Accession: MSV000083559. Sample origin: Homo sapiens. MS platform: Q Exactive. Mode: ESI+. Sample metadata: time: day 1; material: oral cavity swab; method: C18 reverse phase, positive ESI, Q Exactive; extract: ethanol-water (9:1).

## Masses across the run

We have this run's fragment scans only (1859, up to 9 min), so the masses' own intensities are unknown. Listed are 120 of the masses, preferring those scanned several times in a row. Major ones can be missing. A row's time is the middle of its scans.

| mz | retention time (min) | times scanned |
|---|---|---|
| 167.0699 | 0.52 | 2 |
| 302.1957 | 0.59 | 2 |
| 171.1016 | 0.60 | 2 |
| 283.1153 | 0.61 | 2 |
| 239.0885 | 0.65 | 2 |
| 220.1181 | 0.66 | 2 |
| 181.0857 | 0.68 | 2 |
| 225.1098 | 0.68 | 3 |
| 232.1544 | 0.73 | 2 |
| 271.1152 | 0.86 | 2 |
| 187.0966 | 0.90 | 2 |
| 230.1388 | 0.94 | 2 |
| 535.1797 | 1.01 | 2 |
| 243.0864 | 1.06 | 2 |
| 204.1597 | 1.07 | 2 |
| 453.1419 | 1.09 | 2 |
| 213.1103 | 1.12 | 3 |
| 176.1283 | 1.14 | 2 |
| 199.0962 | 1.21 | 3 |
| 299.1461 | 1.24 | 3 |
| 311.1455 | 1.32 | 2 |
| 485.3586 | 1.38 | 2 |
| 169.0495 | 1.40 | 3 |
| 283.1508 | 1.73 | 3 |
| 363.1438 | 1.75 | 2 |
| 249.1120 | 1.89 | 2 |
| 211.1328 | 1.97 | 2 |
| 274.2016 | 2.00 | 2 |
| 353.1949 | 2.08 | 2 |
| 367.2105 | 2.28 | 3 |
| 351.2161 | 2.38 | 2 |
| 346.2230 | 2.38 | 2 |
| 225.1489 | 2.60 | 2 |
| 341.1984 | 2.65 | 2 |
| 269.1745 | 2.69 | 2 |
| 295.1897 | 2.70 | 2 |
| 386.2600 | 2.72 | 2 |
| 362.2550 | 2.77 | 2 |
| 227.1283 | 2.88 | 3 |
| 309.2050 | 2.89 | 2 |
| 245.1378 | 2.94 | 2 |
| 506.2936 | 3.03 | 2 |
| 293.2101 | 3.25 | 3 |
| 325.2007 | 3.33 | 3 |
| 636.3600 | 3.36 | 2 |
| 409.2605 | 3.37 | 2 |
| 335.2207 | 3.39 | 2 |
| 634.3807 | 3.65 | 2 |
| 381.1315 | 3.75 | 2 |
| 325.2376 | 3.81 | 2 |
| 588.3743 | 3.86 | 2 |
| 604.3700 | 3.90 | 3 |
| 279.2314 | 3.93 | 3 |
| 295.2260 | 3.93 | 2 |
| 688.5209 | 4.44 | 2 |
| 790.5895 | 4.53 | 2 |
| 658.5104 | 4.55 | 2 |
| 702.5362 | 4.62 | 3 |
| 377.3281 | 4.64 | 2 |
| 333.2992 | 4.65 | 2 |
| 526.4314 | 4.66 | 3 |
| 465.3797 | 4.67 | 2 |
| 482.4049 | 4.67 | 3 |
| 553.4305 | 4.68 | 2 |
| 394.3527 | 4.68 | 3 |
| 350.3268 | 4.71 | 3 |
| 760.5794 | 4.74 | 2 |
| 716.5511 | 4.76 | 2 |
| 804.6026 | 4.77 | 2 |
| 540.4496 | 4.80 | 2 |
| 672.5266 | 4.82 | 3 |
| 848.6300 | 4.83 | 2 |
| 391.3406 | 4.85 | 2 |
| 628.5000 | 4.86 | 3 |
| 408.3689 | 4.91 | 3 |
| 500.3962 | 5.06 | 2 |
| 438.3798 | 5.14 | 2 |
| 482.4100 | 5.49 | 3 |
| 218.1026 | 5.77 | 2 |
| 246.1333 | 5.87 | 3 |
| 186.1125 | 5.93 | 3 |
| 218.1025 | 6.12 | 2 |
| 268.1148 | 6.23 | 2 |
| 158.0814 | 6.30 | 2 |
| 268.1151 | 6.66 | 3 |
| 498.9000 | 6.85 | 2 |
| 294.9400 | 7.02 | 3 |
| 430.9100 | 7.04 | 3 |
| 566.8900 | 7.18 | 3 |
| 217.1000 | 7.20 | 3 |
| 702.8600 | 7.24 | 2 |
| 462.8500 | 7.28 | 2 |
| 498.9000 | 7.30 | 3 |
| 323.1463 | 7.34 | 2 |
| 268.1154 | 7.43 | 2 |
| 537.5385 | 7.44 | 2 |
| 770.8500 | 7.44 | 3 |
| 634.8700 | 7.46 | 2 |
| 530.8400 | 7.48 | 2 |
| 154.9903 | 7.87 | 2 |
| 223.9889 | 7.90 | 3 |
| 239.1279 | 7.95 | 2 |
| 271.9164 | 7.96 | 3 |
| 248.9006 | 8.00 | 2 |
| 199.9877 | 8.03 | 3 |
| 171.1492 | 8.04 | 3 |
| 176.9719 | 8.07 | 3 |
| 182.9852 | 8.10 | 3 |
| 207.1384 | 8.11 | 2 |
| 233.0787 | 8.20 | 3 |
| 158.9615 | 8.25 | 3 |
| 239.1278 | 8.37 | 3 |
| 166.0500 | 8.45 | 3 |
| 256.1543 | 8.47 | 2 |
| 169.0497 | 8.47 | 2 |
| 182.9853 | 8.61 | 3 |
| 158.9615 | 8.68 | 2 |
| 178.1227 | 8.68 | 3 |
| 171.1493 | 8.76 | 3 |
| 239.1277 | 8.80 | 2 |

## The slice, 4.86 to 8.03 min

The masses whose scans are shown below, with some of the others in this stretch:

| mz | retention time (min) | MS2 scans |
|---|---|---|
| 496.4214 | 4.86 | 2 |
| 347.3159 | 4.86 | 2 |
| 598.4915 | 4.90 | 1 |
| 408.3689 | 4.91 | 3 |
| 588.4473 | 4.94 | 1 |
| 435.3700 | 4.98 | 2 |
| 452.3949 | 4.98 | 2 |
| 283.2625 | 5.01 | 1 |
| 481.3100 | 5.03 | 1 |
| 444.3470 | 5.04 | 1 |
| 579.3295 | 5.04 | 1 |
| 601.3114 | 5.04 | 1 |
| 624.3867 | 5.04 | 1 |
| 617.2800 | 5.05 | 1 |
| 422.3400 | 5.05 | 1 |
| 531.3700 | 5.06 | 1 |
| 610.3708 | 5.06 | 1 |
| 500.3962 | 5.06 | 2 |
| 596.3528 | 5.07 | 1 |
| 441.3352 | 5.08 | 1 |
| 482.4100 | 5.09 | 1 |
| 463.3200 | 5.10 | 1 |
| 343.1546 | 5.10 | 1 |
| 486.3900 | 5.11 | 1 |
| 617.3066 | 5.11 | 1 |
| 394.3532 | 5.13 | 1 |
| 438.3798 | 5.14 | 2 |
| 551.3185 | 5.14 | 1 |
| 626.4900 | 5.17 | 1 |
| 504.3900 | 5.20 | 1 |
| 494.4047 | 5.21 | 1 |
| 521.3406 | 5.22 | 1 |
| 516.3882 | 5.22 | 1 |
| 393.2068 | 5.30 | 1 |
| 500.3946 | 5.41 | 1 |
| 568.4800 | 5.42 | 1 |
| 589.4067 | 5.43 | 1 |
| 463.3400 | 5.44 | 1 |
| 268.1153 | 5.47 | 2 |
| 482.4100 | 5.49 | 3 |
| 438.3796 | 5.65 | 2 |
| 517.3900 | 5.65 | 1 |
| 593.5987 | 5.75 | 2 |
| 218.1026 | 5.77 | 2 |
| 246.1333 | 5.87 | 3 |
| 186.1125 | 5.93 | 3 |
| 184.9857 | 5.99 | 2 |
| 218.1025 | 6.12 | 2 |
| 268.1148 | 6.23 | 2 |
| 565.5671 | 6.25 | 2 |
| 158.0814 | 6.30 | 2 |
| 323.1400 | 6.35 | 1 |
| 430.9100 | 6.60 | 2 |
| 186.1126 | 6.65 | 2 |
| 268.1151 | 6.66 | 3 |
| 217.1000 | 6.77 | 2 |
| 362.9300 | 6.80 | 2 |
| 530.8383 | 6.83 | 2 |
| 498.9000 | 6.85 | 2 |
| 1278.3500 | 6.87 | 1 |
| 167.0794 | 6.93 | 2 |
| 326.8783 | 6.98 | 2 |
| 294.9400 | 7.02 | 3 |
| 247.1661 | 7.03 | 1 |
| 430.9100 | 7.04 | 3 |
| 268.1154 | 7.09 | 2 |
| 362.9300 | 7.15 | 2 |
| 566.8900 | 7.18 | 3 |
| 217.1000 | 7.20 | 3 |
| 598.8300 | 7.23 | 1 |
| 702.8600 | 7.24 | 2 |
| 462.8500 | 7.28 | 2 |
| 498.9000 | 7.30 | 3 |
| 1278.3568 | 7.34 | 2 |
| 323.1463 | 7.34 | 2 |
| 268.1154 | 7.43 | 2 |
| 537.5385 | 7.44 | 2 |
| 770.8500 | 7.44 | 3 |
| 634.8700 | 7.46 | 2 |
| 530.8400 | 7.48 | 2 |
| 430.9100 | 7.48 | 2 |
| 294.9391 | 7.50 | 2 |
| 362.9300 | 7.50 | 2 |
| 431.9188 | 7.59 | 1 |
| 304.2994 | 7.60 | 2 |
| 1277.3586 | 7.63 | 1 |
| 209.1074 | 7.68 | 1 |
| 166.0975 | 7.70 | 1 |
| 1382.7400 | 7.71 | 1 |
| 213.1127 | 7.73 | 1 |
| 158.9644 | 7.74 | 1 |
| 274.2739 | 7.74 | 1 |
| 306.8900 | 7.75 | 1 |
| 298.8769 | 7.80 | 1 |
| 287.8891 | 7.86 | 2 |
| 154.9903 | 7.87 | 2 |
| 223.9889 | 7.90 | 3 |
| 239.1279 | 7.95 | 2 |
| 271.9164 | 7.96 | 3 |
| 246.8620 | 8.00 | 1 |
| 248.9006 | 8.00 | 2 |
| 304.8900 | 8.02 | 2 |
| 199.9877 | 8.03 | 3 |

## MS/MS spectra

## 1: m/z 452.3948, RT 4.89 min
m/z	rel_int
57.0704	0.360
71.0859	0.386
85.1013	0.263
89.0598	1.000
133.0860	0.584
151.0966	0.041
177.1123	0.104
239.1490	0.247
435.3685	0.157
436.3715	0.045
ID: Tentatively CCCCCCCCCCCCCCOCCOCCOCCOCCOCCO or a related isomer (C24H50O6, [M+NH4]+). Class: Organooxygen compounds.
Peaks:
  435.3685: C24H51O6+
  239.1490: C10H23O6+
  151.0966: C6H15O4+
  85.1013: C6H13+
  71.0859: C5H11+
  57.0704: C4H9+

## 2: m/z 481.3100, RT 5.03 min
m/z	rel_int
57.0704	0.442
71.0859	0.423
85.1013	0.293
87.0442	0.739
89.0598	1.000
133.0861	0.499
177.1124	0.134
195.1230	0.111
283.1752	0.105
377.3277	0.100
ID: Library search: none. Formula: undetermined. Low-mass fragments fit 89.0598 C4H9O2+, 87.0442 C4H7O2+, 85.1013 C6H13+, 71.0859 C5H11+, 57.0704 C4H9+.

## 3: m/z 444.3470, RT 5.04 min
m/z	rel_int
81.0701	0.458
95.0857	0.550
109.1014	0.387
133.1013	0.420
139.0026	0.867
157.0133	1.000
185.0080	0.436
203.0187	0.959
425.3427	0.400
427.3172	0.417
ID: The ion is C28H46NO3+. This ion alone may not settle the call.
Peaks:
  133.1013: C10H13+
  109.1014: C8H13+
  95.0857: C7H11+
  81.0701: C6H9+

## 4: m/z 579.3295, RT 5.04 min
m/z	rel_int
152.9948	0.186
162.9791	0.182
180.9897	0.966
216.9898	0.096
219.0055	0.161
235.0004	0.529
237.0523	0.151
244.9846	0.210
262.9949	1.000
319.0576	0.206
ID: Tentative composition C28H52O10P+.
Peaks:
  262.9949: C8H8O8P+
  244.9846: C8H6O7P+
  237.0523: C8H14O6P+
  235.0004: C7H8O7P+
  219.0055: C7H8O6P+
  216.9898: C7H6O6P+
  180.9897: C4H6O6P+
  162.9791: C4H4O5P+
  152.9948: C3H6O5P+

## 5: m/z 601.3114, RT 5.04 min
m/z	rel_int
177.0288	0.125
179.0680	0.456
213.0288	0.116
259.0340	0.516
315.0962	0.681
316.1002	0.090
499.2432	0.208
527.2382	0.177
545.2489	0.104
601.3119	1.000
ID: C28H51NaO10P+; most likely C28H51O10P as [M+Na]+. No structure assigned.
Peaks:
  601.3119: precursor
  545.2489: C24H43NaO10P+
  527.2382: C24H41NaO9P+
  315.0962: C12H21NaO6P+
  259.0340: C8H13NaO6P+
  213.0288: C7H11NaO4P+
  179.0680: C8H12NaO3+
  177.0288: C4H11NaO4P+

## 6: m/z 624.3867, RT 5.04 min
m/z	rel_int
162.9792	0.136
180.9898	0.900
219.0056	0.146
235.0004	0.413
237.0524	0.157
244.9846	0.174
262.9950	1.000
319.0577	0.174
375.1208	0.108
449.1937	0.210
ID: Tentative composition C30H59NO10P+.
Peaks:
  319.0577: C12H16O8P+
  262.9950: C8H8O8P+
  244.9846: C8H6O7P+
  237.0524: C8H14O6P+
  235.0004: C7H8O7P+
  219.0056: C7H8O6P+
  180.9898: C4H6O6P+
  162.9792: C4H4O5P+

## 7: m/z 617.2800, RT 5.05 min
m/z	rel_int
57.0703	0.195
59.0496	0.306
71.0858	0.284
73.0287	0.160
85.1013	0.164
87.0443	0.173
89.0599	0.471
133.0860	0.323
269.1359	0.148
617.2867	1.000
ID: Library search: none. Formula: undetermined. Low-mass fragments fit 89.0599 C4H9O2+, 87.0443 C4H7O2+, 85.1013 C6H13+, 73.0287 C3H5O2+, 71.0858 C5H11+, 59.0496 C3H7O+, 57.0703 C4H9+.

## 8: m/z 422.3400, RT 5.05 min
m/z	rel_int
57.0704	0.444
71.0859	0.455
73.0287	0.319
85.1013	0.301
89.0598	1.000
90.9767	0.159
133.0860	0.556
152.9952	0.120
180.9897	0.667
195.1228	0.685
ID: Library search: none. Formula: undetermined. Low-mass fragments fit 89.0598 C4H9O2+, 85.1013 C6H13+, 73.0287 C3H5O2+, 71.0859 C5H11+, 57.0704 C4H9+.

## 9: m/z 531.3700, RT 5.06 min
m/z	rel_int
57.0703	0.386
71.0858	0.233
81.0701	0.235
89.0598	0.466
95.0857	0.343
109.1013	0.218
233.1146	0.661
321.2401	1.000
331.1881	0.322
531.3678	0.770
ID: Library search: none. Formula: undetermined. Low-mass fragments fit 109.1013 C8H13+, 95.0857 C7H11+, 89.0598 C4H9O2+, 81.0701 C6H9+, 71.0858 C5H11+, 57.0703 C4H9+.

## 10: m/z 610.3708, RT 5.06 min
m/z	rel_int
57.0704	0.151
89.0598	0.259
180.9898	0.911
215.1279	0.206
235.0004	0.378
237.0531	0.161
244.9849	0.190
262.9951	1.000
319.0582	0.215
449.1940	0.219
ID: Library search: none. Candidate ion formulas, none certain: C29H57NO10P+ 0.42. Low-mass fragments fit 89.0598 C4H9O2+, 57.0704 C4H9+.

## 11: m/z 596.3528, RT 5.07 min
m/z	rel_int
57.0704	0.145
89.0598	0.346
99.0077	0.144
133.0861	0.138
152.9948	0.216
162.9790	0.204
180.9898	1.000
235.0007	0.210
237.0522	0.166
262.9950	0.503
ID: Elutes with scan 5, and together they fit one molecule, C28H51O10P, as [M+Na]+ there and [M+NH4]+ here. So this ion is probably C28H55NO10P+.
Structure candidates for C28H51O10P [M+NH4]+, most likely first:
  16% CCCCOC(=O)CC(C(=O)OCCCC)P(=O)(OCCCC)C(CC(=O)OCCCC)C(=O)OCCCC (in silico)
  84% not listed
Peaks:
  262.9950: C8H8O8P+
  237.0522: C8H14O6P+
  235.0007: C7H8O7P+
  180.9898: C4H6O6P+
  162.9790: C4H4O5P+
  152.9948: C3H6O5P+
  133.0861: C6H13O3+
  99.0077: C4H3O3+
  89.0598: C4H9O2+
  57.0704: C4H9+

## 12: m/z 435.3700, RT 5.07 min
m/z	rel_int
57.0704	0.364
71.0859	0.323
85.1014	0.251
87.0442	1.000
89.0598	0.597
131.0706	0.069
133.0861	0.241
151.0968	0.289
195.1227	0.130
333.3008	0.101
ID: Appears at about the same time as scan 1, and together they fit one molecule, C24H50O6, as [M+NH4]+ there and [M+H]+ here. So this ion is probably C24H51O6+.
Structure candidates for C24H50O6 [M+H]+, most likely first:
  43% CCCCCCCCCCCCCCOCCOCCOCCOCCOCCO
  57% not listed
Peaks:
  333.3008: C19H41O4+
  195.1227: C8H19O5+
  151.0968: C6H15O4+
  131.0706: C6H11O3+
  87.0442: C4H7O2+
  85.1014: C6H13+
  71.0859: C5H11+
  57.0704: C4H9+

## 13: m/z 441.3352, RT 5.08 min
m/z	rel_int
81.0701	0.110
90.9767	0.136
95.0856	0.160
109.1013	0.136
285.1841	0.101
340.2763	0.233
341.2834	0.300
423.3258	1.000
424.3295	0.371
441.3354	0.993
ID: C29H45O3+; most likely C29H44O3 as [M+H]+. No structure assigned.
Peaks:
  441.3354: precursor
  423.3258: C29H43O2+
  341.2834: C24H37O+
  340.2763: C24H36O+•
  285.1841: C19H25O2+
  109.1013: C8H13+
  95.0856: C7H11+
  81.0701: C6H9+

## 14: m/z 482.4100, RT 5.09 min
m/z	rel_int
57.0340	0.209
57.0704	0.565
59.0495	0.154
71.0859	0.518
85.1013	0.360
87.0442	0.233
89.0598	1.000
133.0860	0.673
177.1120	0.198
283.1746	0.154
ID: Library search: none. Formula: undetermined. Low-mass fragments fit 89.0598 C4H9O2+, 87.0442 C4H7O2+, 85.1013 C6H13+, 71.0859 C5H11+, 59.0495 C3H7O+, 57.0704 C4H9+, 57.0340 C3H5O+.

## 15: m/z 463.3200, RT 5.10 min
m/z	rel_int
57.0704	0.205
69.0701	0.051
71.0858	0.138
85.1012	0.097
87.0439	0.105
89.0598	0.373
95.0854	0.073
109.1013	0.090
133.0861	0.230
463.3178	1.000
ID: Comes out with scan 13, and together they fit one molecule, C29H44O3, as [M+H]+ there and [M+Na]+ here. The ion is then C29H44NaO3+.
Peaks:
  463.3178: precursor
  109.1013: C8H13+
  95.0854: C7H11+
  87.0439: C4H7O2+
  85.1012: C6H13+
  71.0858: C5H11+
  69.0701: C5H9+
  57.0704: C4H9+

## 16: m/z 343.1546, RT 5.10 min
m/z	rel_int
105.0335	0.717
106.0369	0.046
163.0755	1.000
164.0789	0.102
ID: [M+H]+ of C20H22O5; best candidate, uncertain: Di(propylene glycol) dibenzoate, CC(COCC(C)OC(=O)c1ccccc1)OC(=O)c1ccccc1. Class: Benzene and substituted derivatives.
Structure candidates for C20H22O5 [M+H]+, most likely first:
  61% Di(propylene glycol) dibenzoate, CC(COCC(C)OC(=O)c1ccccc1)OC(=O)c1ccccc1
  11% 2-(2-benzoyloxypropoxy)propyl benzoate, CC(COC(=O)c1ccccc1)OCC(C)OC(=O)c1ccccc1
  10% 3-(3-benzoyloxypropoxy)propyl benzoate, O=C(OCCCOCCCOC(=O)c1ccccc1)c1ccccc1
  9% 2-(1-benzoyloxypropan-2-yloxy)propyl benzoate, CC(COC(=O)c1ccccc1)OC(C)COC(=O)c1ccccc1
  9% not listed
Peaks:
  163.0755: C10H11O2+
  105.0335: C7H5O+

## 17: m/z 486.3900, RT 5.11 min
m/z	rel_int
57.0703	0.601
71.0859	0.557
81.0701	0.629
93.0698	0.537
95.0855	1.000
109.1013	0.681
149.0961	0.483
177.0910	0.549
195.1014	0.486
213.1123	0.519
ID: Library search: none. Formula: undetermined. Low-mass fragments fit 109.1013 C8H13+, 95.0855 C7H11+, 93.0698 C7H9+, 81.0701 C6H9+, 71.0859 C5H11+, 57.0703 C4H9+.

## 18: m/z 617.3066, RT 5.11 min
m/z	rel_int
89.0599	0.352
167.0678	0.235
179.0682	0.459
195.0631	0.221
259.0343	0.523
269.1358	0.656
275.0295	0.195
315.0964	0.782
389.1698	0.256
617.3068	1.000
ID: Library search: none. Formula: undetermined. Low-mass fragments fit 89.0599 C4H9O2+.

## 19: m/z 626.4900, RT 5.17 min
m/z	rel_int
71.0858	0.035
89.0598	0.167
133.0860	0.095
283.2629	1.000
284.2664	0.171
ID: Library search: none. Candidate ion formulas, none certain: C36H69NO5P+ 0.14. Low-mass fragments fit 89.0598 C4H9O2+.

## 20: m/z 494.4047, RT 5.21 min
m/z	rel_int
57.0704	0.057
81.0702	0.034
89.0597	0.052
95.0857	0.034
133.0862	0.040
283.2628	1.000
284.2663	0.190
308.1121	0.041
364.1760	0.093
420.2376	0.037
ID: The ion is C26H56NO7+. This scan alone may not settle the call. Much of the strong signal is not assigned to this ion.

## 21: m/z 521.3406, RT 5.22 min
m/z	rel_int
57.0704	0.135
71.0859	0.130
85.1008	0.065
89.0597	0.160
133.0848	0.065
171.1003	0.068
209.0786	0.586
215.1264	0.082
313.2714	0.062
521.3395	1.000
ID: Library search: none. Formula: undetermined. Low-mass fragments fit 89.0597 C4H9O2+, 85.1008 C6H13+, 71.0859 C5H11+, 57.0704 C4H9+.

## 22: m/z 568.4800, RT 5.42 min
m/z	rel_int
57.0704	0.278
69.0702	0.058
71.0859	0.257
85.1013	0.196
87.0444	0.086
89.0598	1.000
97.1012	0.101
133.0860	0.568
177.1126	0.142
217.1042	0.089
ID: Tentatively CCCCCCCCCCCCCCCCOCCOCCOCCOCCOCCOCCOCCO or a related isomer (C30H62O8, [M+NH4]+). Class: Organooxygen compounds.
Peaks:
  97.1012: C7H13+
  87.0444: C4H7O2+
  85.1013: C6H13+
  71.0859: C5H11+
  69.0702: C5H9+
  57.0704: C4H9+

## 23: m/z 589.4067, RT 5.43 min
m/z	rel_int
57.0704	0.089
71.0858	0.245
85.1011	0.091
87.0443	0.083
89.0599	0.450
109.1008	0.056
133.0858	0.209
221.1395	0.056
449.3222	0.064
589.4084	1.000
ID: Elutes with scan 22, and the two masses fit one molecule, C30H62O8, as [M+NH4]+ there and [M+K]+ here. From this scan alone: C33H58NaO7+; most likely C33H58O7 as [M+Na]+. No structure assigned. This ion alone may not settle the call.
Peaks:
  589.4084: precursor
  449.3222: C25H46NaO5+
  109.1008: C8H13+
  87.0443: C4H7O2+
  85.1011: C6H13+
  71.0858: C5H11+
  57.0704: C4H9+

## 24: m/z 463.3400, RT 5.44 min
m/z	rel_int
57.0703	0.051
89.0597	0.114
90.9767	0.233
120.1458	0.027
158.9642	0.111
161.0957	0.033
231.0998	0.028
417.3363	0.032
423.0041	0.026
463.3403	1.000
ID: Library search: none. Formula: undetermined. Losses from the precursor: CH2O2 to 417.3363. Low-mass fragments fit 89.0597 C4H9O2+, 57.0703 C4H9+.

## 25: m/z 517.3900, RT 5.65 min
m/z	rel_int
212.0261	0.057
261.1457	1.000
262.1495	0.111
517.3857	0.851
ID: C30H54NaO5+; most likely C30H54O5 as [M+Na]+. No structure assigned. This scan alone may not settle the call.
Peaks:
  517.3857: precursor
  261.1457: C14H22NaO3+

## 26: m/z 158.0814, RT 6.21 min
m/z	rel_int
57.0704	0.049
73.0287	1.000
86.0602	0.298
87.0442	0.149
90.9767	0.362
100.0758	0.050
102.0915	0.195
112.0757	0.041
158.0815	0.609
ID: Tentative composition C7H12NO3+.
Peaks:
  158.0815: precursor
  112.0757: C6H10NO+
  102.0915: C5H12NO+
  100.0758: C5H10NO+
  87.0442: C4H7O2+
  86.0602: C4H8NO+
  73.0287: C3H5O2+
  57.0704: C4H9+

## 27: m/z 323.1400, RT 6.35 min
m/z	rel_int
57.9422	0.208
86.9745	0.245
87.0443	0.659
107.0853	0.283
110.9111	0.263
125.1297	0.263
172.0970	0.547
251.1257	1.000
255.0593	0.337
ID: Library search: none. Formula: undetermined. Low-mass fragments fit 107.0853 C8H11+, 87.0443 C4H7O2+.

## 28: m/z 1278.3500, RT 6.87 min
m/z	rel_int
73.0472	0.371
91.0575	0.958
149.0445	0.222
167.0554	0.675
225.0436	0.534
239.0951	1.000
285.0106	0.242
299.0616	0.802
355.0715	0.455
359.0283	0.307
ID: Likely siloxane background ion.

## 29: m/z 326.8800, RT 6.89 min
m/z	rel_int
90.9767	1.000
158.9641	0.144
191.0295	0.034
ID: Likely inorganic or metal-containing ion. This scan alone may not settle the call.

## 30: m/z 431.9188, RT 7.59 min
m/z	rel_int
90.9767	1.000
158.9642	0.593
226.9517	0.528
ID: Likely inorganic or metal-containing ion.

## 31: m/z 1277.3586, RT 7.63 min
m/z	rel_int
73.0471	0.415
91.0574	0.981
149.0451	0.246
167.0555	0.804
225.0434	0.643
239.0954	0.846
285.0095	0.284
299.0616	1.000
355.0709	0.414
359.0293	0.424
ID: Likely siloxane background ion.

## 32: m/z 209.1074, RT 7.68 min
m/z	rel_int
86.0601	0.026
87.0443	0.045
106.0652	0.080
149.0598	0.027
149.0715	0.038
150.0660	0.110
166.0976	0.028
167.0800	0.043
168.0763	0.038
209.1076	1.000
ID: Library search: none. Formula: undetermined. Low-mass fragments fit 86.0601 C4H8NO+.

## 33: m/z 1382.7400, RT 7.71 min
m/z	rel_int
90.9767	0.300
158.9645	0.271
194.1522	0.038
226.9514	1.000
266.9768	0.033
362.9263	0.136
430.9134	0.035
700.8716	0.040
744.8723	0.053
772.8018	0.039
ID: Likely salt cluster ion.

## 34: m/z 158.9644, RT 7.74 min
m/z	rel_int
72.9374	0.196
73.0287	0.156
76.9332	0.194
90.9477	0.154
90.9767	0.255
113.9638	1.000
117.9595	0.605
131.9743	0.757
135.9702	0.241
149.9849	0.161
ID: Likely salt cluster ion.

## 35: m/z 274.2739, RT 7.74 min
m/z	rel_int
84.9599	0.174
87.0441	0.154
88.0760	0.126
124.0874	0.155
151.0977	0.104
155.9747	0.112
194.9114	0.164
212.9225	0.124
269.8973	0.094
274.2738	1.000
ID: Tentative composition C16H36NO2+.

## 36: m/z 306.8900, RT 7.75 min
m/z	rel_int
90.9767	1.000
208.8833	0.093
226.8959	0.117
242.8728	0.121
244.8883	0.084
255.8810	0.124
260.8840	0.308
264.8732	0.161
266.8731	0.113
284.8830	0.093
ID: Likely inorganic or metal-containing ion.

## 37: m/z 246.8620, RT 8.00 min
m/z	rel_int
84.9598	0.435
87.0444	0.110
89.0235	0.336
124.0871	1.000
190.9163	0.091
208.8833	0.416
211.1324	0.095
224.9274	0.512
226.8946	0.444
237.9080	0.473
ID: Likely inorganic or metal-containing ion.

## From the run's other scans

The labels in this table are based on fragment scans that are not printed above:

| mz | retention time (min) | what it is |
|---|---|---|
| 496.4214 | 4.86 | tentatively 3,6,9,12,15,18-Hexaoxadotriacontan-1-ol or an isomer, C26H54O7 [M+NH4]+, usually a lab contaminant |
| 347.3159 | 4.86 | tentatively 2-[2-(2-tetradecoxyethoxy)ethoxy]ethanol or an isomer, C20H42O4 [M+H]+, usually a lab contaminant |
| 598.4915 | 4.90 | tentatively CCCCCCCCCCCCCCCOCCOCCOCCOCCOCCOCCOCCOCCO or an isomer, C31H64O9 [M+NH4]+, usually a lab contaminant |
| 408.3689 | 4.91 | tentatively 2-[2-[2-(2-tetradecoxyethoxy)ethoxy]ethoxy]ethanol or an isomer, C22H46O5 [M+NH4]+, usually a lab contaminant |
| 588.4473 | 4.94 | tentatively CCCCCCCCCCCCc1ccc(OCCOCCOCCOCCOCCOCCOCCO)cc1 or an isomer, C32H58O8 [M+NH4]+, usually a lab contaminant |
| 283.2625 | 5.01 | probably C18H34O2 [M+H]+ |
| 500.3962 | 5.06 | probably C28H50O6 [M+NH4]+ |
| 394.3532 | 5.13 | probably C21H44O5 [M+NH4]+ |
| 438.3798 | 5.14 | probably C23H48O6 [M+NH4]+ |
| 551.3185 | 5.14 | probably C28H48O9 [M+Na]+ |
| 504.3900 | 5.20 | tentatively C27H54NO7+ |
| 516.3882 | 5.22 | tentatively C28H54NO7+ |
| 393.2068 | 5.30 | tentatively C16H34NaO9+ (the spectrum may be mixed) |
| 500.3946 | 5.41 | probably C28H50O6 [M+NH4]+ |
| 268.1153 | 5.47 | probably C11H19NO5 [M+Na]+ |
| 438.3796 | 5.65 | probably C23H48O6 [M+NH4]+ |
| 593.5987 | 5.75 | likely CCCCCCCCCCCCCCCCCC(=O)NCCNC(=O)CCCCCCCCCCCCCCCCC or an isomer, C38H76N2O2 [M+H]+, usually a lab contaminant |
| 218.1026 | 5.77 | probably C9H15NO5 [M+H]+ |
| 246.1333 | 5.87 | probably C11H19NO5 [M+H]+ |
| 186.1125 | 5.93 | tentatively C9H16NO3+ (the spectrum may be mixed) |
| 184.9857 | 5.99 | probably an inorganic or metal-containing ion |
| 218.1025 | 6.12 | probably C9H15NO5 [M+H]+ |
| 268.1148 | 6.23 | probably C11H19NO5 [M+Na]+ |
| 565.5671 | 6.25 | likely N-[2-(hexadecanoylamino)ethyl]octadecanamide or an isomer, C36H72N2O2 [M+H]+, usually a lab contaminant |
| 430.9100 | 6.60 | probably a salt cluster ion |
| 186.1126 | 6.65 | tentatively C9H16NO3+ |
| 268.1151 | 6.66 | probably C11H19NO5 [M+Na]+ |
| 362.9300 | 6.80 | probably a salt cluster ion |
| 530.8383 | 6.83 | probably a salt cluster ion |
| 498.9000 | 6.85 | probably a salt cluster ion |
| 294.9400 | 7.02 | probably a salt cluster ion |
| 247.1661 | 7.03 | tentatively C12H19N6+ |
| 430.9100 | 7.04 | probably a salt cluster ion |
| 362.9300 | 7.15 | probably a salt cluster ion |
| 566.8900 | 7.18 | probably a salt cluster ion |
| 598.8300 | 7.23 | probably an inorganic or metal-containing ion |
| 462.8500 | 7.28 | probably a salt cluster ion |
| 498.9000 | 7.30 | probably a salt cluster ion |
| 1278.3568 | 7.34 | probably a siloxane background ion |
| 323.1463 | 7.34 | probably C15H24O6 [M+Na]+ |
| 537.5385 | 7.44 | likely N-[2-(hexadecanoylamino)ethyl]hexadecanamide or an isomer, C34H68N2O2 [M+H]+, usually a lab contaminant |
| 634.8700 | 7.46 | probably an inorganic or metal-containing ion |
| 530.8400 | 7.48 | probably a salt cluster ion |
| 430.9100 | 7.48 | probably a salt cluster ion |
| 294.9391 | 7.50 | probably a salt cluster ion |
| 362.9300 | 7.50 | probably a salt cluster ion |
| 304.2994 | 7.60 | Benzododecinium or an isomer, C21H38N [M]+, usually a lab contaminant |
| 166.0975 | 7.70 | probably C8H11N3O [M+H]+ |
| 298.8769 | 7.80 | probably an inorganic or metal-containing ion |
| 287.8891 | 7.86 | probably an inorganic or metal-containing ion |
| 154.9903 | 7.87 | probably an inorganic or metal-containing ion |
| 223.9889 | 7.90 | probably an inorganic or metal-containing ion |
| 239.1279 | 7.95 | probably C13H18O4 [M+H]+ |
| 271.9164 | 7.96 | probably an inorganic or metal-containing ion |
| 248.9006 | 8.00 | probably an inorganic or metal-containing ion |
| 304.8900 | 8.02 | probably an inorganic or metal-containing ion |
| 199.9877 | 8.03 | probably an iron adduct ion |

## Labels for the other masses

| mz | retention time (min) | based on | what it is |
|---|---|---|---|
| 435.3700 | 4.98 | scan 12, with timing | probably [M+H]+ of the molecule that gives 452.3949 (tentatively CCCCCCCCCCCCCCOCCOCCOCCOCCOCCO or an isomer), usually a lab contaminant |
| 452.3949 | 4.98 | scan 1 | tentatively CCCCCCCCCCCCCCOCCOCCOCCOCCOCCO or an isomer, C24H50O6 [M+NH4]+, usually a lab contaminant |
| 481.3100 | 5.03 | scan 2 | unlabelled |
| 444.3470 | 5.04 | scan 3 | probably C28H46NO3+ |
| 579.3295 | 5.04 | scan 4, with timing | probably [M+H]+ of the molecule that gives 596.3528 (C28H51O10P) |
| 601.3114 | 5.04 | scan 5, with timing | probably [M+Na]+ of the molecule that gives 596.3528 (C28H51O10P) |
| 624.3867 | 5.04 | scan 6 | tentatively C30H59NO10P+ |
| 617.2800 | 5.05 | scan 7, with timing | probably [M+K]+ of the molecule that gives 596.3528 (C28H51O10P) |
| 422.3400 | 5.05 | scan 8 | unlabelled |
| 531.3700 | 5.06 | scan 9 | unlabelled |
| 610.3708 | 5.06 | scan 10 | unlabelled |
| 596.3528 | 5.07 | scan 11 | probably C28H51O10P [M+NH4]+ |
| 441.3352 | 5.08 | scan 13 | probably C29H44O3 [M+H]+ |
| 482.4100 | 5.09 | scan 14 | unlabelled |
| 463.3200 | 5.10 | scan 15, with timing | probably [M+Na]+ of the molecule that gives 441.3352 (C29H44O3) |
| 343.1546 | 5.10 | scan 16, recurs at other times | tentatively Di(propylene glycol) dibenzoate, C20H22O5 [M+H]+, usually a lab contaminant (perhaps background, or a peak's tail) |
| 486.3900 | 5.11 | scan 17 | unlabelled |
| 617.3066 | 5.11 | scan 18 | unlabelled |
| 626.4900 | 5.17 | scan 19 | unlabelled |
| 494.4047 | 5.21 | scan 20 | probably C26H56NO7+ (the spectrum may be mixed) |
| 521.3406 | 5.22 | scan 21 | unlabelled |
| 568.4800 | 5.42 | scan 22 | tentatively CCCCCCCCCCCCCCCCOCCOCCOCCOCCOCCOCCOCCO or an isomer, C30H62O8 [M+NH4]+, usually a lab contaminant |
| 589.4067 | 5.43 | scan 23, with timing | probably C33H58O7 [M+Na]+, though it may just be [M+K]+ of the molecule that gives 568.4800 (tentatively CCCCCCCCCCCCCCCCOCCOCCOCCOCCOCCOCCOCCO or an isomer), usually a lab contaminant |
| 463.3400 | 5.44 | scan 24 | unlabelled |
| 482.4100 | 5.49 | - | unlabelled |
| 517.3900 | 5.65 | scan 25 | probably C30H54O5 [M+Na]+ |
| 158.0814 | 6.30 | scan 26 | tentatively C7H12NO3+ |
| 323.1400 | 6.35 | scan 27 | unlabelled |
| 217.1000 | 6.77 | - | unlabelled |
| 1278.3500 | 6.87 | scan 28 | probably a siloxane background ion |
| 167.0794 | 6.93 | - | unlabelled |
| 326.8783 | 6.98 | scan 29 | probably an inorganic or metal-containing ion |
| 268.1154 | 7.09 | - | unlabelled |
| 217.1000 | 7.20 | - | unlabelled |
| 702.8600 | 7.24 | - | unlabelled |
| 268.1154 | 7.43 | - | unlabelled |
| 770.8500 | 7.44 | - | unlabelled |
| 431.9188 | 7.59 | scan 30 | probably an inorganic or metal-containing ion |
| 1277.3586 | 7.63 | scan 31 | probably a siloxane background ion |
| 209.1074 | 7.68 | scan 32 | unlabelled |
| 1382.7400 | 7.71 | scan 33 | probably a salt cluster ion |
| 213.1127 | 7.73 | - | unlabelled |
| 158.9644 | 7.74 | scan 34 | probably a salt cluster ion |
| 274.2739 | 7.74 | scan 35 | tentatively C16H36NO2+ |
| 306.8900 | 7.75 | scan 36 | probably an inorganic or metal-containing ion |
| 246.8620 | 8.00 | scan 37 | probably an inorganic or metal-containing ion |

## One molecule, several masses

- At 4.98 min, 2 masses probably come from one molecule, tentatively CCCCCCCCCCCCCCOCCOCCOCCOCCOCCO or an isomer (C24H50O6), usually a lab contaminant: 452.3949 [M+NH4]+ and 435.3700 [M+H]+.
- At 5.07 min, 4 masses probably come from one molecule, C28H51O10P: 596.3528 [M+NH4]+, 579.3295 [M+H]+, 601.3114 [M+Na]+ and 617.2800 [M+K]+.
- At 5.08 min, 2 masses probably come from one molecule, C29H44O3: 441.3352 [M+H]+ and 463.3200 [M+Na]+.